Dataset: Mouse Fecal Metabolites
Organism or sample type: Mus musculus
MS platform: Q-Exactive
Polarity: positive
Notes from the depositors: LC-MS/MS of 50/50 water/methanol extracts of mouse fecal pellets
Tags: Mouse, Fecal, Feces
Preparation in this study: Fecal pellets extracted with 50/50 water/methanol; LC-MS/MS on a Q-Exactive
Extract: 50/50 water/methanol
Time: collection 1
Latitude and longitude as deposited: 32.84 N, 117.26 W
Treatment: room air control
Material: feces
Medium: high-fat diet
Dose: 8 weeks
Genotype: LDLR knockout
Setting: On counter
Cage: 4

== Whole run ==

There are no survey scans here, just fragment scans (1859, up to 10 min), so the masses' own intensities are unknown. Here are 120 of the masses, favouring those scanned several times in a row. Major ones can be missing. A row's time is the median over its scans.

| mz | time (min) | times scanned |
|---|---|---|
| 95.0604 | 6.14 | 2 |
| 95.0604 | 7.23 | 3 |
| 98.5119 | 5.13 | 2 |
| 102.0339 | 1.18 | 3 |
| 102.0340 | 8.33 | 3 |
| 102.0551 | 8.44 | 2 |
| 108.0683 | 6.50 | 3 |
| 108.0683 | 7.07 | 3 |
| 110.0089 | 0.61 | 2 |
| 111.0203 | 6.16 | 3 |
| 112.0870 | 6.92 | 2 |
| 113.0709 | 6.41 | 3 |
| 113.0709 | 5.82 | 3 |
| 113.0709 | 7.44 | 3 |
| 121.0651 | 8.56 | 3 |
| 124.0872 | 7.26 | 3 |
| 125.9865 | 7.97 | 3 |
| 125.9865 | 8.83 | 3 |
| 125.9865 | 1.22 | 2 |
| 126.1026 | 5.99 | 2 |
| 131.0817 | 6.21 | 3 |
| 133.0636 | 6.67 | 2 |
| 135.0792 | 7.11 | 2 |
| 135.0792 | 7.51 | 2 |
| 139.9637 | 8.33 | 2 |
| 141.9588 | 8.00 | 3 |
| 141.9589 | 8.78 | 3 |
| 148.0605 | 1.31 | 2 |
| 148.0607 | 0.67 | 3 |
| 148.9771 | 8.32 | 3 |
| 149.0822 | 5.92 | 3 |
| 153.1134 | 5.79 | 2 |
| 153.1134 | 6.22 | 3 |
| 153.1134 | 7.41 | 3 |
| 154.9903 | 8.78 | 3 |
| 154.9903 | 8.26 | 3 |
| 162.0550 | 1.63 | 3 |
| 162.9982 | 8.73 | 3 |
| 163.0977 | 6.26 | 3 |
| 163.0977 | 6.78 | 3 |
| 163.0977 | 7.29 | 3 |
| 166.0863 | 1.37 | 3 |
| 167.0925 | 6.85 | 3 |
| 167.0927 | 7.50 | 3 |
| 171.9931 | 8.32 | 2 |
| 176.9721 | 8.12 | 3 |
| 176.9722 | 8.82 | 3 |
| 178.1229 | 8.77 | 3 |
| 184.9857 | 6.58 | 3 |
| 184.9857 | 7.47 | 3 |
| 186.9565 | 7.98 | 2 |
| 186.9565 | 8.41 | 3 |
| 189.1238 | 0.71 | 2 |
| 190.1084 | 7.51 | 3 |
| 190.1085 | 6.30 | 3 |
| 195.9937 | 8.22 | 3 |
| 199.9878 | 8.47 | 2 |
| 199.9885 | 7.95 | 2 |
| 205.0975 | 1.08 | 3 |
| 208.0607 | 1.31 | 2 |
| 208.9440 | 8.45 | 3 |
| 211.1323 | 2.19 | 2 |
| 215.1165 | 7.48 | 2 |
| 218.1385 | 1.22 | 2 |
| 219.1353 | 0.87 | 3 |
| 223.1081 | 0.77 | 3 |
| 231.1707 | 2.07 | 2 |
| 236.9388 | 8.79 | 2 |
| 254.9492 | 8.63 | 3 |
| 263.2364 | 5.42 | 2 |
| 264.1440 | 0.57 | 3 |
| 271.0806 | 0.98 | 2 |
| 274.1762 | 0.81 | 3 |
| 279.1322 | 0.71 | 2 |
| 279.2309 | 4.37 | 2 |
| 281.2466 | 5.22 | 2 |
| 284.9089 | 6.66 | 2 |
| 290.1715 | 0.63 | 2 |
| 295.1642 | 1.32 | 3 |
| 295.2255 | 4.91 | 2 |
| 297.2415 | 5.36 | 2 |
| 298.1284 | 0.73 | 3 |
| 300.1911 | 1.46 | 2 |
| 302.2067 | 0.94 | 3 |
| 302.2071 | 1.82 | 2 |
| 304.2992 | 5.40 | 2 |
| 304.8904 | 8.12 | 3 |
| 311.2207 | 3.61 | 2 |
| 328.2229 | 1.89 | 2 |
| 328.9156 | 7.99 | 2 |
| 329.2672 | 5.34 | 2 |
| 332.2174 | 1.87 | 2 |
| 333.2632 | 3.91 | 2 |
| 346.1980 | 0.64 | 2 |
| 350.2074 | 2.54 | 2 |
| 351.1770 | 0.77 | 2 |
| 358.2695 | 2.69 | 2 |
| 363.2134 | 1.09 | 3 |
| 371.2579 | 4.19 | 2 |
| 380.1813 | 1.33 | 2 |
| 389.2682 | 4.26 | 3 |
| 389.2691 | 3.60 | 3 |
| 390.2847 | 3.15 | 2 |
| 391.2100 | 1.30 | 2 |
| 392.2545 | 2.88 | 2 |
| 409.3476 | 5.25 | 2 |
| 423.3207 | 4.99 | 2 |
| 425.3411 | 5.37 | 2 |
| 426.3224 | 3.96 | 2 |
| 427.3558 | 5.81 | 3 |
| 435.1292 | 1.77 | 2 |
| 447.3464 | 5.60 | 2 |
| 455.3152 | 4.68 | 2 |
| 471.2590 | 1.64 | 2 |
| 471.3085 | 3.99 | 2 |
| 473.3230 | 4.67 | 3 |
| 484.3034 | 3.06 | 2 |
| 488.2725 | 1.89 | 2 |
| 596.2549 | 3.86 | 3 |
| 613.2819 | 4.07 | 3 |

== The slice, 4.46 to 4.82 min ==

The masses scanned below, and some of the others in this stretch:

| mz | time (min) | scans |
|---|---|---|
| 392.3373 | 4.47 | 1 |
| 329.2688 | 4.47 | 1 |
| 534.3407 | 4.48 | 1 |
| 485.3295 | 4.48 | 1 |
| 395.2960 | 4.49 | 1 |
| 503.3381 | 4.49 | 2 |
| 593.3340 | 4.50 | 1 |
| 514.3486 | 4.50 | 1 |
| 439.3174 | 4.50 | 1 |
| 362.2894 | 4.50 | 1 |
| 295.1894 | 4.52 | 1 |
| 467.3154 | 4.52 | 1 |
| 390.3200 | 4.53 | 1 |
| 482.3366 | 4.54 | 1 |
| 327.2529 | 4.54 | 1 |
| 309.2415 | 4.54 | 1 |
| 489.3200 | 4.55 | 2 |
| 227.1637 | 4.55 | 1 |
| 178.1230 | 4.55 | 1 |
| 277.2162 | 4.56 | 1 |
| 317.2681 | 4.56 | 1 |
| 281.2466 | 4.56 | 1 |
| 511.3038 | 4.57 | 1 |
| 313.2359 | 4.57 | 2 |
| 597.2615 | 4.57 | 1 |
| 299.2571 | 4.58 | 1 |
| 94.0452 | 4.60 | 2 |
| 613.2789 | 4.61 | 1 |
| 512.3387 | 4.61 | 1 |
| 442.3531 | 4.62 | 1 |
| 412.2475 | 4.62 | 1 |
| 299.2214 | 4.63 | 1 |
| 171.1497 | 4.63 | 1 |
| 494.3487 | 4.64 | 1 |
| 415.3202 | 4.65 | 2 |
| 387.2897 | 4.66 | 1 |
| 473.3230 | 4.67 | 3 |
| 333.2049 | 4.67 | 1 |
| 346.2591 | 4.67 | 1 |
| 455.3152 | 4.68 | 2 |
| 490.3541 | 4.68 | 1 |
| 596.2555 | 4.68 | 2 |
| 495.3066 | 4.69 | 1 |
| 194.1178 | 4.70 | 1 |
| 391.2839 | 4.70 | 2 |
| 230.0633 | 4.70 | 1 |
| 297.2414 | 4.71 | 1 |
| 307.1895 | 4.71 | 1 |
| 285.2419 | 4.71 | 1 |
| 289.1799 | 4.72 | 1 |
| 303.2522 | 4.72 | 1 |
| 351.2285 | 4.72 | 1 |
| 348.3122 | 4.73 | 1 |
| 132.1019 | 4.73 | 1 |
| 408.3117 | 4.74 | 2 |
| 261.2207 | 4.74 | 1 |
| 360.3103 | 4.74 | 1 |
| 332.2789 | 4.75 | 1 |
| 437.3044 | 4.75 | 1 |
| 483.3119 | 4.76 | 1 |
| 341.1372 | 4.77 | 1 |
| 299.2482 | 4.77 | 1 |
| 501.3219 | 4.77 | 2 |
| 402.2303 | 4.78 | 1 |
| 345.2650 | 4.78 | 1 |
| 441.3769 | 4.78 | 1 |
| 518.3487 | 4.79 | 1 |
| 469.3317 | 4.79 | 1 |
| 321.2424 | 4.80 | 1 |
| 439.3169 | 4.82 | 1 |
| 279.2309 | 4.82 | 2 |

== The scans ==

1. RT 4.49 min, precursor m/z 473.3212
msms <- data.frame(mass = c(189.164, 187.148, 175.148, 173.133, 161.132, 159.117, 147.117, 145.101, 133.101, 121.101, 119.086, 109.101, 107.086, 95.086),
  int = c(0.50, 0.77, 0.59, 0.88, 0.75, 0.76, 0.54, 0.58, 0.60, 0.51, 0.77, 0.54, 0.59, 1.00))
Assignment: Ion C29H45O5+, likely [M+H]+ of C29H44O5; structure open. This scan alone may not settle the call. Estimated probability 0.75.
Annotated peaks: 95.086 C7H11+; 107.086 C8H11+; 109.101 C8H13+; 119.086 C9H11+; 121.101 C9H13+; 133.101 C10H13+; 145.101 C11H13+; 147.117 C11H15+; 159.117 C12H15+; 161.132 C12H17+; 173.133 C13H17+; 175.148 C13H19+; 187.148 C14H19+; 189.164 C14H21+

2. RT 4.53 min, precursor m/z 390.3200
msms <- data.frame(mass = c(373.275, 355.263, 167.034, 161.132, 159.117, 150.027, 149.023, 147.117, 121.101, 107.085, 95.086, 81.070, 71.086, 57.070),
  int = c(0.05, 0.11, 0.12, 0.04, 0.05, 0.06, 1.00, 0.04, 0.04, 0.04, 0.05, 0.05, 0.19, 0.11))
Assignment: Ion formula C21H44NO5+; adduct and structure open. This scan alone may not settle the call.

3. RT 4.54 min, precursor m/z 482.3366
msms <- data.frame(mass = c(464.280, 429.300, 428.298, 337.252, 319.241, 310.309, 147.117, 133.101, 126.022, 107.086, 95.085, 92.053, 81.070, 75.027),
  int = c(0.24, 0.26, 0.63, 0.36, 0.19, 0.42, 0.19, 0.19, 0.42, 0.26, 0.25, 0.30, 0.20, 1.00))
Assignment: Fragments with one fitting formula: 147.117 C11H15+, 133.101 C10H13+, 107.086 C8H11+, 95.085 C7H11+, 81.070 C6H9+.

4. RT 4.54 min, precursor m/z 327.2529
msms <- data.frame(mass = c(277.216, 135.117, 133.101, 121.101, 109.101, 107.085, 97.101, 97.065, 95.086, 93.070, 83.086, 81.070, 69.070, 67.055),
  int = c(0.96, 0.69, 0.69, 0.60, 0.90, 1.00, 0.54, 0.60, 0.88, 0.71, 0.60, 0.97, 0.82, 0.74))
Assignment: Ion C19H35O4+, likely [M+H]+ of C19H34O4; structure open. Estimated probability 0.74.
Annotated peaks: 67.055 C5H7+; 69.070 C5H9+; 81.070 C6H9+; 83.086 C6H11+; 93.070 C7H9+; 95.086 C7H11+; 97.065 C6H9O+; 97.101 C7H13+; 107.085 C8H11+; 109.101 C8H13+; 121.101 C9H13+; 133.101 C10H13+; 135.117 C10H15+; 277.216 C18H29O2+

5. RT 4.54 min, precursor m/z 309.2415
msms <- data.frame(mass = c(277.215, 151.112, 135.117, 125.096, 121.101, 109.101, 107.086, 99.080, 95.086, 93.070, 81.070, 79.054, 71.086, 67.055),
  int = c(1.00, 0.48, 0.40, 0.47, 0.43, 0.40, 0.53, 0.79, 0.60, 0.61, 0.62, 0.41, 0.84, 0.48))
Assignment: Comes out with scan 4, and together they fit one molecule, C19H34O4, as [M+H]+ there and [M+H-H2O]+ here. From this scan alone: A weak lead: FA 18:3;O methyl ester, C19H32O3, [M+H]+. Estimated probability 0.62.
Annotated peaks: 67.055 C5H7+; 71.086 C5H11+; 79.054 C6H7+; 81.070 C6H9+; 93.070 C7H9+; 95.086 C7H11+; 99.080 C6H11O+; 107.086 C8H11+; 109.101 C8H13+; 121.101 C9H13+; 125.096 C8H13O+; 135.117 C10H15+; 151.112 C10H15O+; 277.215 C18H29O2+ loss of CH4O

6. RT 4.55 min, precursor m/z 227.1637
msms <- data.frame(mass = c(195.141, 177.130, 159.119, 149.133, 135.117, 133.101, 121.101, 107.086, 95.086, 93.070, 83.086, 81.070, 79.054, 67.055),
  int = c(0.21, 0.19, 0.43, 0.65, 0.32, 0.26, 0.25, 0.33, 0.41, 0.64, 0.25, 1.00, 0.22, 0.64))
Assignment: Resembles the [M+H]+ spectrum of FA 18:3;O (m/z 295.2268); the precursor differs by -C5H8. Formula C13H22O3, [M+H]+. Treat the relationship as a lead only.
Annotated peaks: 67.055 C5H7+; 79.054 C6H7+; 81.070 C6H9+; 83.086 C6H11+; 93.070 C7H9+; 95.086 C7H11+; 107.086 C8H11+; 121.101 C9H13+; 133.101 C10H13+; 135.117 C10H15+ loss of C3H8O3; 149.133 C11H17+ loss of C2H6O3

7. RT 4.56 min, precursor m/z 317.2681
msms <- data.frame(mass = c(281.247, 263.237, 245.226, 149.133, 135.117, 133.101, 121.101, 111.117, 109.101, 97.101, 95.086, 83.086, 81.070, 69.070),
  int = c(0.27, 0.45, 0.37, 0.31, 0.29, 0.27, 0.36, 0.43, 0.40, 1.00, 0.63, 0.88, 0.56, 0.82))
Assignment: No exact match. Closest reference: FA 18:1;O2 ([M+H]+ 315.2530), shifted by +2.0157 (+H2). Formula C18H36O4, [M+H]+. Treat the relationship as a lead only.
Annotated peaks: 69.070 C5H9+; 81.070 C6H9+; 83.086 C6H11+; 95.086 C7H11+; 97.101 C7H13+; 109.101 C8H13+; 111.117 C8H15+; 121.101 C9H13+; 133.101 C10H13+; 135.117 C10H15+; 149.133 C11H17+; 263.237 C18H31O+ loss of 3 H2O; 281.247 C18H33O2+ loss of 2 H2O

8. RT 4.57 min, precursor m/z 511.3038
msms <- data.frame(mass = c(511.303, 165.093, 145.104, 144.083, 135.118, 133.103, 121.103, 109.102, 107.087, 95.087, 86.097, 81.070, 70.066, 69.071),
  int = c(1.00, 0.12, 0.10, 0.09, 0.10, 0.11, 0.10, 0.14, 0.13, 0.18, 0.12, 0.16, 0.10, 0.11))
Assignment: Fragments with one fitting formula: 135.118 C10H15+, 109.102 C8H13+, 107.087 C8H11+, 95.087 C7H11+, 86.097 C5H12N+, 81.070 C6H9+, 70.066 C4H8N+, 69.071 C5H9+.

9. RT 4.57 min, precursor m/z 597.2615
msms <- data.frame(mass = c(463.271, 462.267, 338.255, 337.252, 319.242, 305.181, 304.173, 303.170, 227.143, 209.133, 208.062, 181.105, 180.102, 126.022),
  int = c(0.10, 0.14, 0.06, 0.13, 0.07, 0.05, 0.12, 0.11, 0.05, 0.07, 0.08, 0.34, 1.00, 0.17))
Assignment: Tentatively 3-Sulfocholyltaurine, CC(CCC(=O)NCCS(=O)(=O)O)C1CCC2C3C(O)CC4CC(OS(=O)(=O)O)CCC4(C)C3CC(O)C12C or a related isomer (C26H45NO10S2, [M+H]+). Estimated probability 0.51. Likely class: Steroids and steroid derivatives. The selected precursor is its M+1 isotope peak.

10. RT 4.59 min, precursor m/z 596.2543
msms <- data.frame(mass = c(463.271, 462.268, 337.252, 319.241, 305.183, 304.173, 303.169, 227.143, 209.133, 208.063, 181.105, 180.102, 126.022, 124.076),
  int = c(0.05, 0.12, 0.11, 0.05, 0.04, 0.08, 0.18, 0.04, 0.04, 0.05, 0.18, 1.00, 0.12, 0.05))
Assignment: Ion formula probably C26H46NO10S2+. Estimated probability 0.53.
Annotated peaks: 124.076 C7H10NO+; 126.022 C2H8NO3S+; 180.102 C10H14NO2+; 208.063 C7H14NO4S+; 227.143 C16H19O+; 319.241 C24H31+; 337.252 C24H33O+

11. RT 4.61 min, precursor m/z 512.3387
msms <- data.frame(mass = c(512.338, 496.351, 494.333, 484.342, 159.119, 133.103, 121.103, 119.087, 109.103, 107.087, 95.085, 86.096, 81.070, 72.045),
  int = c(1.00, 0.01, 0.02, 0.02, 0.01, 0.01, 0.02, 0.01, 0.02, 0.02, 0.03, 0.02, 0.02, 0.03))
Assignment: Fragments with one fitting formula: 109.103 C8H13+, 107.087 C8H11+, 95.085 C7H11+, 86.096 C5H12N+, 81.070 C6H9+, 72.045 C3H6NO+.

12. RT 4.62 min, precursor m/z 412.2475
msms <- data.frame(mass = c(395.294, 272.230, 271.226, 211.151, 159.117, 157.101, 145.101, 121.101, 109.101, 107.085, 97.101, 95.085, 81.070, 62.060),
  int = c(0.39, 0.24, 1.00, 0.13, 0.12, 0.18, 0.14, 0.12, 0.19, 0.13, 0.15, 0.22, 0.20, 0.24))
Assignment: [M+H]+ of LPE 13:0, C18H38NO7P (rule-based lipid annotation). Branching and the place of the chain on the backbone are not determined.
Annotated peaks: 62.060 C2H8NO+; 81.070 C6H9+; 95.085 C7H11+; 97.101 C7H13+; 107.085 C8H11+; 109.101 C8H13+; 121.101 C9H13+; 145.101 C11H13+; 157.101 C12H13+; 159.117 C12H15+; 271.226 C16H31O3+

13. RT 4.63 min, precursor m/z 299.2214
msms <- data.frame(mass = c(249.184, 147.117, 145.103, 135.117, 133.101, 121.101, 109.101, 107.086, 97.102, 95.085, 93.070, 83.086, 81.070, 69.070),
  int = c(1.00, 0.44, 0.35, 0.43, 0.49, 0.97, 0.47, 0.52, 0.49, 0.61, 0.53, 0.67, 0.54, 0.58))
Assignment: Ion formula C17H31O4+; adduct and structure open. Estimated probability 1.00.
Annotated peaks: 69.070 C5H9+; 81.070 C6H9+; 83.086 C6H11+; 93.070 C7H9+; 95.085 C7H11+; 97.102 C7H13+; 107.086 C8H11+; 109.101 C8H13+; 121.101 C9H13+; 133.101 C10H13+; 135.117 C10H15+; 147.117 C11H15+; 249.184 C16H25O2+

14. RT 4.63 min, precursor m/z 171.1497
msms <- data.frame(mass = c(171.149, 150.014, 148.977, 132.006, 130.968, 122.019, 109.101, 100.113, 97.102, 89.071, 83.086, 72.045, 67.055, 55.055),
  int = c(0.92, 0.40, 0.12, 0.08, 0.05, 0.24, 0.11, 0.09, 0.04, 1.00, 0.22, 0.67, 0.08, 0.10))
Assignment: [M+H]+ of C9H18N2O; best candidate, uncertain: 3-Cyclohexyl-1,1-dimethylurea, CN(C)C(=O)NC1CCCCC1. Estimated probability 0.62.
Candidates for C9H18N2O [M+H]+, with the chance of each: 3-Cyclohexyl-1,1-dimethylurea, CN(C)C(=O)NC1CCCCC1: 0.62; something else: 0.38
Annotated peaks: 55.055 C4H7+; 67.055 C5H7+; 72.045 C3H6NO+ loss of C6H13N; 83.086 C6H11+ loss of C3H8N2O; 89.071 C3H9N2O+ loss of C6H10; 97.102 C7H13+ loss of C2H6N2O; 100.113 C6H14N+ loss of C3H5NO; 109.101 C8H13+ loss of CH6N2O; 171.149 precursor

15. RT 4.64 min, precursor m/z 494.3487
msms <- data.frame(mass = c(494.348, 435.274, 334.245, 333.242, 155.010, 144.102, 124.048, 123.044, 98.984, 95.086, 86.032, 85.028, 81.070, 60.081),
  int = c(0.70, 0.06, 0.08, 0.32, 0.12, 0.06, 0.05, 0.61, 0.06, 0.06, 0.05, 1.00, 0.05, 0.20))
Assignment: acylcarnitine; CAR 21:4;O2; C28H47NO6; [M+H]+.
Annotated peaks: 60.081 C3H10N+; 81.070 C6H9+; 85.028 C4H5O2+; 95.086 C7H11+; 123.044 C7H7O2+; 144.102 C7H14NO2+; 333.242 C21H33O3+; 435.274 C25H39O6+ loss of C3H9N; 494.348 precursor

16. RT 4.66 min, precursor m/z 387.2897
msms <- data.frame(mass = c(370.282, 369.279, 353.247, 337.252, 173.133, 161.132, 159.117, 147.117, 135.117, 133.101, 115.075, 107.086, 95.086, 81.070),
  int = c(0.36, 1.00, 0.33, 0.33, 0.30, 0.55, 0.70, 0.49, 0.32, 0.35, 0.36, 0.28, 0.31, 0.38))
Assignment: Ion formula C25H39O3+; adduct and structure open. Estimated probability 1.00. Likely class: Steroids and steroid derivatives.
Annotated peaks: 81.070 C6H9+; 95.086 C7H11+; 107.086 C8H11+; 115.075 C6H11O2+; 133.101 C10H13+; 135.117 C10H15+; 147.117 C11H15+; 159.117 C12H15+; 161.132 C12H17+; 173.133 C13H17+; 337.252 C24H33O+; 353.247 C24H33O2+; 369.279 C25H37O2+ loss of H2O

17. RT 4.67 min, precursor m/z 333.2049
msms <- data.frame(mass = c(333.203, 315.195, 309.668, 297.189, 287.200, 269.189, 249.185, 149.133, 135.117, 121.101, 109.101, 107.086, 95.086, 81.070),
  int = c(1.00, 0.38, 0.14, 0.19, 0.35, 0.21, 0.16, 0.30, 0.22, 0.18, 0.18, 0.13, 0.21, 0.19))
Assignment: Formula only (level 4): ion C20H29O4+; adduct uncertain.
Annotated peaks: 81.070 C6H9+; 95.086 C7H11+; 107.086 C8H11+; 109.101 C8H13+; 121.101 C9H13+; 135.117 C10H15+; 149.133 C11H17+; 249.185 C16H25O2+ loss of C4H4O2; 269.189 C19H25O+ loss of CH2O2 + H2O; 287.200 C19H27O2+ loss of CH2O2; 315.195 C20H27O3+ loss of H2O; 333.203 precursor

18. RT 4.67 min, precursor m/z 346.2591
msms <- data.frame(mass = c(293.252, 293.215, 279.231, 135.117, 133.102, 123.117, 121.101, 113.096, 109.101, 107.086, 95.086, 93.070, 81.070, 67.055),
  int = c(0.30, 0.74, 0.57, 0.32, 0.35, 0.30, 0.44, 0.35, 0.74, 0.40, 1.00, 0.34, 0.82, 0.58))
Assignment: Ion formula C18H36NO5+; adduct and structure open. Estimated probability 1.00.
Annotated peaks: 67.055 C5H7+; 81.070 C6H9+; 93.070 C7H9+; 95.086 C7H11+; 107.086 C8H11+; 109.101 C8H13+; 113.096 C7H13O+; 121.101 C9H13+; 123.117 C9H15+; 133.102 C10H13+; 135.117 C10H15+

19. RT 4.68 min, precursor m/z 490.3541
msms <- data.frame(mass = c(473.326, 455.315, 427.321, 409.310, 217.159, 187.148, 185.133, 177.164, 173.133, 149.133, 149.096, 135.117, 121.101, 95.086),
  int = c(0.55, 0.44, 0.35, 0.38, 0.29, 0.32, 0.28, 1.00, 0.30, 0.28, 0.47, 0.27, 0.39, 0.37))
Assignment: Ion C29H48NO5+, likely [M+NH4]+ of C29H44O5; structure open. Estimated probability 0.96.
Annotated peaks: 95.086 C7H11+; 121.101 C9H13+; 135.117 C10H15+; 149.096 C10H13O+; 149.133 C11H17+; 173.133 C13H17+; 177.164 C13H21+; 185.133 C14H17+; 187.148 C14H19+; 217.159 C15H21O+; 409.310 C28H41O2+; 427.321 C28H43O3+ loss of CH5NO2; 455.315 C29H43O4+ loss of H2O + NH3; 473.326 C29H45O5+ loss of NH3

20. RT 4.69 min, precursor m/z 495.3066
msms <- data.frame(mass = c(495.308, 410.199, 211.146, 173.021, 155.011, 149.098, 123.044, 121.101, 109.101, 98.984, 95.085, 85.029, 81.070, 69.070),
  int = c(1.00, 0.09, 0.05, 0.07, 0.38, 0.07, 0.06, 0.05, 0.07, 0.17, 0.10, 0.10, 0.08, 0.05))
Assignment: Appears at about the same time as scan 1, and the two masses fit one molecule, C29H44O5, as [M+H]+ there and [M+Na]+ here. So this ion is probably C29H44NaO5+.
Annotated peaks: 69.070 C5H9+; 81.070 C6H9+; 85.029 C4H5O2+; 95.085 C7H11+; 109.101 C8H13+; 121.101 C9H13+; 123.044 C7H7O2+; 173.021 C8H6NaO3+; 495.308 precursor

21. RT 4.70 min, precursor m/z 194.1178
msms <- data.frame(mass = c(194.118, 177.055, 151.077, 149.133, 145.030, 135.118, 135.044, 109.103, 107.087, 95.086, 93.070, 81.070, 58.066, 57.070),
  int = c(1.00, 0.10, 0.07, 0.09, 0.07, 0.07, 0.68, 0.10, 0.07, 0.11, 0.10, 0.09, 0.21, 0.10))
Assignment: Ion C11H16NO2+, likely [M]+ of C11H16NO2; structure open. Estimated probability 0.77.
Candidates for C11H16NO2 [M]+, with the chance of each: (4-carboxyphenyl)methyl-trimethylazanium, C[N+](C)(C)Cc1ccc(C(=O)O)cc1: 0.46; something else: 0.54
Annotated peaks: 57.070 C4H9+; 58.066 C3H8N+; 81.070 C6H9+; 93.070 C7H9+; 95.086 C7H11+ loss of C4H5NO2; 107.087 C8H11+ loss of C3H5NO2; 109.103 C8H13+ loss of C3H3NO2; 135.044 C8H7O2+ loss of C3H9N; 194.118 precursor

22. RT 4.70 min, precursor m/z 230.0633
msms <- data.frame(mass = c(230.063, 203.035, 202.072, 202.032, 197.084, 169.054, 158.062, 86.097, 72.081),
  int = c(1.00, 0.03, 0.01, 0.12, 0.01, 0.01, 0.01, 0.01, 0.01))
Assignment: Ion C13H12NOS+, likely [M+H]+ of C13H11NOS; structure open. Estimated probability 0.91.
Candidates for C13H11NOS [M+H]+, with the chance of each: CCN1C(=O)c2cccc3c(S)ccc1c23 (in silico): 0.13; something else: 0.87
Annotated peaks: 202.032 C11H8NOS+ loss of C2H4; 230.063 precursor

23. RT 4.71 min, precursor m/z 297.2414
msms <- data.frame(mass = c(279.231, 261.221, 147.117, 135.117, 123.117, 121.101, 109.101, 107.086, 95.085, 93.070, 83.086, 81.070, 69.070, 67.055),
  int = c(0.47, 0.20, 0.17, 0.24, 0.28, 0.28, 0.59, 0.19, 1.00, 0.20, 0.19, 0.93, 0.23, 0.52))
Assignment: A weak lead: FA 18:1;O2, C18H34O4, [M+H-H2O]+. Estimated probability 0.55.
Annotated peaks: 67.055 C5H7+; 69.070 C5H9+; 81.070 C6H9+; 83.086 C6H11+; 93.070 C7H9+; 95.085 C7H11+; 107.086 C8H11+; 109.101 C8H13+; 121.101 C9H13+; 123.117 C9H15+; 135.117 C10H15+; 147.117 C11H15+; 261.221 C18H29O+ loss of 2 H2O; 279.231 C18H31O2+ loss of H2O

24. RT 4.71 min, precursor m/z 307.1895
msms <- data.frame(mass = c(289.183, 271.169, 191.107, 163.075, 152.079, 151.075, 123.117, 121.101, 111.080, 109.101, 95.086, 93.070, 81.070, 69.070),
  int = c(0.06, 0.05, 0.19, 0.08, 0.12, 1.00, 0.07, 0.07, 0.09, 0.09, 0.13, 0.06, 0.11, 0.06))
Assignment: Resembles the [M+H]+ spectrum of 5'-Carboxy-alpha-chromanol (Cc1c(C)c2c(c(C)c1O)CCC(C)(CCCC(C)C(=O)O)O2, m/z 321.2060); the precursor differs by -CH2. Likely C18H26O4, observed as [M+H]+. The formula is firmer than the structure.
Annotated peaks: 69.070 C5H9+; 81.070 C6H9+; 93.070 C7H9+; 95.086 C7H11+; 109.101 C8H13+; 121.101 C9H13+; 123.117 C9H15+; 151.075 C9H11O2+; 163.075 C10H11O2+; 191.107 C12H15O2+

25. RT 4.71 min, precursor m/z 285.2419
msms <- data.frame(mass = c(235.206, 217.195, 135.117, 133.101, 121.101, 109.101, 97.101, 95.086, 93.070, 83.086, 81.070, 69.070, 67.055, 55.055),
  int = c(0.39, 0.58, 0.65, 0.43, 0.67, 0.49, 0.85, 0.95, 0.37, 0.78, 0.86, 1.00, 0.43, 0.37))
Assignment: Ion formula C17H33O3+; adduct and structure open. Estimated probability 1.00. Likely class: Fatty Acyls.
Annotated peaks: 55.055 C4H7+; 67.055 C5H7+; 69.070 C5H9+; 81.070 C6H9+; 83.086 C6H11+; 93.070 C7H9+; 95.086 C7H11+; 97.101 C7H13+; 109.101 C8H13+; 121.101 C9H13+; 133.101 C10H13+; 135.117 C10H15+; 217.195 C16H25+; 235.206 C16H27O+

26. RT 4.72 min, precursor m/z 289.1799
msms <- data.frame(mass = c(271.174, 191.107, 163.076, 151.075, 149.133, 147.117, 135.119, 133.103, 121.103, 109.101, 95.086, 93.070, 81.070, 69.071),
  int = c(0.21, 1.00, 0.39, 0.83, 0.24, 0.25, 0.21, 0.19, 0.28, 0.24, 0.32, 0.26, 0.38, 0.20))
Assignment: Elutes with scan 24, and the two masses fit one molecule, C18H26O4, as [M+H]+ there and [M+H-H2O]+ here. So this ion is probably C18H25O3+.
Annotated peaks: 69.071 C5H9+; 81.070 C6H9+; 93.070 C7H9+; 95.086 C7H11+; 109.101 C8H13+; 147.117 C11H15+; 149.133 C11H17+; 151.075 C9H11O2+; 163.076 C10H11O2+; 191.107 C12H15O2+ loss of C6H10O

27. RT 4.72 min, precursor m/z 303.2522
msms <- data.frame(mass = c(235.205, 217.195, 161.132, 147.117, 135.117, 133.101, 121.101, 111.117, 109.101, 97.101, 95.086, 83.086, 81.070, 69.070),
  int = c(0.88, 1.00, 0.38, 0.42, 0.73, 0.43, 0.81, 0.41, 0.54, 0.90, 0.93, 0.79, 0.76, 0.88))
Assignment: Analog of Nephrosteranic acid (CCCCCCCCCCCC1OC(=O)C(C)C1C(=O)O); mass difference +4.0313, +H4. Ion C17H35O4+, neutral C17H34O4. The formula is firmer than the structure.
Annotated peaks: 69.070 C5H9+; 81.070 C6H9+; 83.086 C6H11+; 95.086 C7H11+; 97.101 C7H13+; 109.101 C8H13+; 111.117 C8H15+; 121.101 C9H13+; 133.101 C10H13+; 135.117 C10H15+; 147.117 C11H15+; 161.132 C12H17+; 217.195 C16H25+; 235.205 C16H27O+

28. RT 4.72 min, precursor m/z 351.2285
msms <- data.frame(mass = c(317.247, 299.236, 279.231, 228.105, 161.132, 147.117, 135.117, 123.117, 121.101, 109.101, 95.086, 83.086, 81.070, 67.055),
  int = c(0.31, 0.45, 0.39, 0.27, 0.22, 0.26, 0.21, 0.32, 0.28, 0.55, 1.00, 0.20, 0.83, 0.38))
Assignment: Ion formula probably C24H31O2+. May be an in-source fragment. Estimated probability 0.76.
Annotated peaks: 67.055 C5H7+; 81.070 C6H9+; 83.086 C6H11+; 95.086 C7H11+; 109.101 C8H13+; 121.101 C9H13+; 123.117 C9H15+; 135.117 C10H15+; 147.117 C11H15+; 161.132 C12H17+

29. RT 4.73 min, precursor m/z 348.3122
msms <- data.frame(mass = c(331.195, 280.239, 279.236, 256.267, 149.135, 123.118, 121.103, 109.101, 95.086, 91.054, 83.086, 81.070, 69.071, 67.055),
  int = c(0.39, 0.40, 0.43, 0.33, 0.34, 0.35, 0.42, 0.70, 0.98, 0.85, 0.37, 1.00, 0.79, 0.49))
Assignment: Fragments with one fitting formula: 123.118 C9H15+, 121.103 C9H13+, 109.101 C8H13+, 95.086 C7H11+, 91.054 C7H7+, 83.086 C6H11+, 81.070 C6H9+, 69.071 C5H9+, 67.055 C5H7+. Ranked ion formulas (unconfirmed): C19H42NO4+ 0.43.

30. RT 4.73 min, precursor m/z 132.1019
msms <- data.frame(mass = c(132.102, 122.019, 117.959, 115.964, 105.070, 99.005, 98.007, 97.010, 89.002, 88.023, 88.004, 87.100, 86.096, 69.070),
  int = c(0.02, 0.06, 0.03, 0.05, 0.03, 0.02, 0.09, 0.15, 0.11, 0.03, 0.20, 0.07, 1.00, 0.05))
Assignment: Ion C6H14NO2+, likely [M+H]+ of C6H13NO2; structure open. Estimated probability 0.99. Likely class: Carboxylic acids and derivatives.
Candidates for C6H13NO2 [M+H]+, with the chance of each: Leucine, CC(C)CC(N)C(=O)O: 0.07; Isoleucine, CCC(C)C(N)C(=O)O: 0.06; Norleucine, CCCCC(N)C(=O)O: 0.04; something else: 0.83
Annotated peaks: 69.070 C5H9+ loss of CH5NO2; 86.096 C5H12N+ loss of CH2O2; 132.102 precursor

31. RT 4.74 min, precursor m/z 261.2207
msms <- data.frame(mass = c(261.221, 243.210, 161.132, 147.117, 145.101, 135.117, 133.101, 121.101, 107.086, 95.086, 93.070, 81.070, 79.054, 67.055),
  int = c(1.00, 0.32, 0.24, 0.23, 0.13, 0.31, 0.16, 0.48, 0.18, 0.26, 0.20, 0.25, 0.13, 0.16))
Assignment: Ion formula C18H29O+; adduct and structure open. Estimated probability 1.00. Likely class: Fatty Acyls.
Annotated peaks: 67.055 C5H7+; 79.054 C6H7+; 81.070 C6H9+; 93.070 C7H9+; 95.086 C7H11+; 107.086 C8H11+; 121.101 C9H13+; 133.101 C10H13+; 135.117 C10H15+; 145.101 C11H13+; 147.117 C11H15+; 161.132 C12H17+; 243.210 C18H27+ loss of H2O; 261.221 precursor

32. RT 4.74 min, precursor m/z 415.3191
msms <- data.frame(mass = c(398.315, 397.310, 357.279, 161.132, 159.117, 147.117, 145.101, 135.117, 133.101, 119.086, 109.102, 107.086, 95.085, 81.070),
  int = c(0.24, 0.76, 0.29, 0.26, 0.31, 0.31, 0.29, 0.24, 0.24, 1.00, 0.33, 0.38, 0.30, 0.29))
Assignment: Ion formula C27H43O3+; adduct and structure open. Estimated probability 1.00. Likely class: Steroids and steroid derivatives.
Annotated peaks: 81.070 C6H9+; 95.085 C7H11+; 107.086 C8H11+; 109.102 C8H13+; 119.086 C9H11+; 133.101 C10H13+; 135.117 C10H15+; 145.101 C11H13+; 147.117 C11H15+; 159.117 C12H15+; 161.132 C12H17+; 357.279 C24H37O2+ loss of C3H6O; 397.310 C27H41O2+ loss of H2O

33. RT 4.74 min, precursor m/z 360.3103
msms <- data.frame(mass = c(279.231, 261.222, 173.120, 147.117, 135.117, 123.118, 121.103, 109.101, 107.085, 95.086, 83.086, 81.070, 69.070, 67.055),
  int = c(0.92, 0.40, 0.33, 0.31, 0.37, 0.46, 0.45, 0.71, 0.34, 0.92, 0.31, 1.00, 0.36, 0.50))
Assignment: Ion C20H42NO4+, likely [M+NH4]+ of C20H38O4; structure open. Estimated probability 0.87.
Annotated peaks: 67.055 C5H7+; 69.070 C5H9+; 81.070 C6H9+; 83.086 C6H11+; 95.086 C7H11+; 107.085 C8H11+; 109.101 C8H13+; 135.117 C10H15+; 147.117 C11H15+; 261.222 C18H29O+; 279.231 C18H31O2+

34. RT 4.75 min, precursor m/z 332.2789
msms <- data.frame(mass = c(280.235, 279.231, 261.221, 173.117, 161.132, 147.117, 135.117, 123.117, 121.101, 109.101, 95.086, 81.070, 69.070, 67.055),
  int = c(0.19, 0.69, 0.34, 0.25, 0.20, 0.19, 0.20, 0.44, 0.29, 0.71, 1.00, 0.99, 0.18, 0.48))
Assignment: Appears at about the same time as scan 23, and together they fit one molecule, C18H34O4, as [M+H-H2O]+ there and [M+NH4]+ here. So this ion is probably C18H38NO4+.
Annotated peaks: 67.055 C5H7+; 69.070 C5H9+; 81.070 C6H9+; 95.086 C7H11+; 109.101 C8H13+; 121.101 C9H13+; 123.117 C9H15+; 135.117 C10H15+; 147.117 C11H15+; 161.132 C12H17+; 173.117 C9H17O3+; 261.221 C18H29O+; 279.231 C18H31O2+ loss of 2 H2O + NH3

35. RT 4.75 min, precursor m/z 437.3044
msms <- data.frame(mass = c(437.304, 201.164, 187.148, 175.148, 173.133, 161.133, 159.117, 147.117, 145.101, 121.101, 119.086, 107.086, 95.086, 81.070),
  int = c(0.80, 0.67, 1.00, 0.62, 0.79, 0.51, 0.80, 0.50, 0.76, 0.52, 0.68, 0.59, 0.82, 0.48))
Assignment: Elutes with scan 19, and the two masses fit one molecule, C29H44O5, as [M+NH4]+ there and [M+H-2H2O]+ here. The ion is then C29H41O3+.
Annotated peaks: 81.070 C6H9+; 95.086 C7H11+; 107.086 C8H11+; 119.086 C9H11+; 121.101 C9H13+; 145.101 C11H13+; 147.117 C11H15+; 159.117 C12H15+; 161.133 C12H17+; 173.133 C13H17+; 175.148 C13H19+; 187.148 C14H19+; 201.164 C15H21+; 437.304 precursor

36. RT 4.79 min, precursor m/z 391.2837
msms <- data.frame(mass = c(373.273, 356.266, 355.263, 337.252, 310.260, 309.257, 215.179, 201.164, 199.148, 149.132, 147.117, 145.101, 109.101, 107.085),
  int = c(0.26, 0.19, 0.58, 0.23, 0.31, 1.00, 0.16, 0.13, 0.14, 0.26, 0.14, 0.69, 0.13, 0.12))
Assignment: [M+H]+, C24H38O4, C1(O)CCC2(C)C(CCC3C2CC(=O)C2(C)C(C(C)CCC(=O)O)CCC32)C1, 12-Ketolithocholic acid [level 2]. Compound class: Steroids and steroid derivatives.
Annotated peaks: 107.085 C8H11+; 109.101 C8H13+; 145.101 C11H13+; 147.117 C11H15+; 149.132 C11H17+; 199.148 C15H19+; 201.164 C15H21+; 215.179 C16H23+; 309.257 C23H33+; 337.252 C24H33O+ loss of 3 H2O; 355.263 C24H35O2+ loss of 2 H2O; 373.273 C24H37O3+ loss of H2O

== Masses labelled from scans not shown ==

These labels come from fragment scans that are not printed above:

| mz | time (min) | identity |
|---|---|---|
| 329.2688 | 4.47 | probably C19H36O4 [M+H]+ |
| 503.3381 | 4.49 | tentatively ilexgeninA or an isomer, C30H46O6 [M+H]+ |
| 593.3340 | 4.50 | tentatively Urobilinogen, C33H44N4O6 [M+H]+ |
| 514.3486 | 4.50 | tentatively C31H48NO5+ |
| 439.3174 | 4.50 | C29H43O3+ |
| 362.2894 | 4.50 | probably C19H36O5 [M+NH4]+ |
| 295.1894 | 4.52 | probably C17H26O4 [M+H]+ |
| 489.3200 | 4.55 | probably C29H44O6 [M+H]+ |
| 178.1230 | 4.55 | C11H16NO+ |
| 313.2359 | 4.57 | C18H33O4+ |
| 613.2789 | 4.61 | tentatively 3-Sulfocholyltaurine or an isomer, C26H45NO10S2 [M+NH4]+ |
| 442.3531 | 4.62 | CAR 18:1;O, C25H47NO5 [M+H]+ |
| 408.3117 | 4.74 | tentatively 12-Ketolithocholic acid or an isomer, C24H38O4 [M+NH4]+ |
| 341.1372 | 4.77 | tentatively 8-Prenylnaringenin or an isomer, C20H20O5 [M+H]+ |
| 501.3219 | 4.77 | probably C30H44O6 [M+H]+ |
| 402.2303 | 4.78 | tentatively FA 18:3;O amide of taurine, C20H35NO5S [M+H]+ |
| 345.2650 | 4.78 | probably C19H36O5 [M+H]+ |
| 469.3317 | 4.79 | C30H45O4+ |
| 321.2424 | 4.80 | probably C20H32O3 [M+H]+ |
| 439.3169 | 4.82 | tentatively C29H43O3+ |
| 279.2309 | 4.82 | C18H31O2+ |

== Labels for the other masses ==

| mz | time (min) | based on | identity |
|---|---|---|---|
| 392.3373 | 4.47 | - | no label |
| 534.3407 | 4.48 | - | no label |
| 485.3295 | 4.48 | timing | probably [M+H-H2O]+ of the molecule that gives 503.3381 (tentatively ilexgeninA or an isomer) |
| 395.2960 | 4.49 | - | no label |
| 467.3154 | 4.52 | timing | probably [M+H-2H2O]+ of the molecule that gives 503.3381 (tentatively ilexgeninA or an isomer) |
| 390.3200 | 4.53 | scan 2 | probably C21H44NO5+ |
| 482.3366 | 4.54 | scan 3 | no label |
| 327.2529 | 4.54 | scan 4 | probably C19H34O4 [M+H]+ |
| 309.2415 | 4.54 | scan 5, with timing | tentatively FA 18:3;O methyl ester, C19H32O3 [M+H]+, though it may just be [M+H-H2O]+ of the molecule that gives 327.2529 (C19H34O4) |
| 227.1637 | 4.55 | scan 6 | probably C13H22O3 [M+H]+ |
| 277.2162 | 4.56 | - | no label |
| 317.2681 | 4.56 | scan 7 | probably C18H36O4 [M+H]+ |
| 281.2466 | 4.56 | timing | probably [M+H-2H2O]+ of the molecule that gives 317.2681 (C18H36O4) |
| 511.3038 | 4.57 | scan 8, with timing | probably [M+Na]+ of the molecule that gives 489.3200 (C29H44O6) |
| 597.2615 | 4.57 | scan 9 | perhaps an isotope peak of C26H46NO10S2+ |
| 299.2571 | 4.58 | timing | probably [M+H-H2O]+ of the molecule that gives 317.2681 (C18H36O4) |
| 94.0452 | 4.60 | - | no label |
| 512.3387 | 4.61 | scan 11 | no label |
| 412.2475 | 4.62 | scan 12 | LPE 13:0, C18H38NO7P [M+H]+ |
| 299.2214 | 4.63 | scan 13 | C17H31O4+ |
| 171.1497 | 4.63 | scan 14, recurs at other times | tentatively 3-Cyclohexyl-1,1-dimethylurea, C9H18N2O [M+H]+ (perhaps background, or a peak's tail) |
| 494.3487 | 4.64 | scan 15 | CAR 21:4;O2, C28H47NO6 [M+H]+ |
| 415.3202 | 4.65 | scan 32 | C27H43O3+ |
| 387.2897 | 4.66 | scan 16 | C25H39O3+ |
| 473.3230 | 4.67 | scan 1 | probably C29H44O5 [M+H]+ |
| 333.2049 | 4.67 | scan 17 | C20H29O4+ |
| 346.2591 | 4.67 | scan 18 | C18H36NO5+ |
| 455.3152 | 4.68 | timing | probably [M+H-H2O]+ of the molecule that gives 490.3541 (C29H44O5) |
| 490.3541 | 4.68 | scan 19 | probably C29H44O5 [M+NH4]+ |
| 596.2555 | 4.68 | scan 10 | tentatively C26H46NO10S2+ |
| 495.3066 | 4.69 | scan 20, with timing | probably [M+Na]+ of the molecule that gives 473.3230 (C29H44O5) |
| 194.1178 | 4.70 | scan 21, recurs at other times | probably C11H16NO2 [M]+ (perhaps background, or a peak's tail) |
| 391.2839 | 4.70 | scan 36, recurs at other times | putatively 12-Ketolithocholic acid, C24H38O4 [M+H]+ (perhaps background, or a peak's tail) |
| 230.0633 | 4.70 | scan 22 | probably C13H11NOS [M+H]+ |
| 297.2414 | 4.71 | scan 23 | tentatively FA 18:1;O2, C18H34O4 [M+H-H2O]+ |
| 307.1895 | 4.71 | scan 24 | probably C18H26O4 [M+H]+ |
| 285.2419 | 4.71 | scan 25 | C17H33O3+ |
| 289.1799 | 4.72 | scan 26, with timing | probably [M+H-H2O]+ of the molecule that gives 307.1895 (C18H26O4) |
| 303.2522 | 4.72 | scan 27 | C17H35O4+ |
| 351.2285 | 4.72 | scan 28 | tentatively C24H31O2+ |
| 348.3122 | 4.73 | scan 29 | no label |
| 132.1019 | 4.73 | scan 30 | probably C6H13NO2 [M+H]+ |
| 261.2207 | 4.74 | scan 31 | C18H29O+ |
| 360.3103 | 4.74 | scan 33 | probably C20H38O4 [M+NH4]+ |
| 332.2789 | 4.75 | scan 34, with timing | probably [M+NH4]+ of the molecule that gives 297.2414 (tentatively FA 18:1;O2) |
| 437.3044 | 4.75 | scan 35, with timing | probably [M+H-2H2O]+ of the molecule that gives 490.3541 (C29H44O5) |
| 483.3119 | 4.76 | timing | probably [M+H-H2O]+ of the molecule that gives 501.3219 (C30H44O6) |
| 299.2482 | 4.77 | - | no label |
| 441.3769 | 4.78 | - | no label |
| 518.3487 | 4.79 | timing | probably [M+NH4]+ of the molecule that gives 501.3219 (C30H44O6) |

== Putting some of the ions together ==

- At 4.49 min, 3 masses probably come from one molecule, tentatively ilexgeninA or an isomer (C30H46O6): 503.3381 [M+H]+, 485.3295 [M+H-H2O]+ and 467.3154 [M+H-2H2O]+.
- At 4.55 min, 2 masses probably come from one molecule, C29H44O6: 489.3200 [M+H]+ and 511.3038 [M+Na]+.
- At 4.56 min, 3 masses probably come from one molecule, C18H36O4: 317.2681 [M+H]+, 299.2571 [M+H-H2O]+ and 281.2466 [M+H-2H2O]+.
- At 4.67 min, 2 masses probably come from one molecule, C29H44O5: 473.3230 [M+H]+ and 495.3066 [M+Na]+.
- At 4.68 min, 3 masses probably come from one molecule, C29H44O5: 490.3541 [M+NH4]+, 455.3152 [M+H-H2O]+ and 437.3044 [M+H-2H2O]+.
- At 4.71 min, 2 masses probably come from one molecule, tentatively FA 18:1;O2 (C18H34O4): 297.2414 [M+H-H2O]+ and 332.2789 [M+NH4]+.
- At 4.71 min, 2 masses probably come from one molecule, C18H26O4: 307.1895 [M+H]+ and 289.1799 [M+H-H2O]+.
- At 4.77 min, 3 masses probably come from one molecule, C30H44O6: 501.3219 [M+H]+, 518.3487 [M+NH4]+ and 483.3119 [M+H-H2O]+.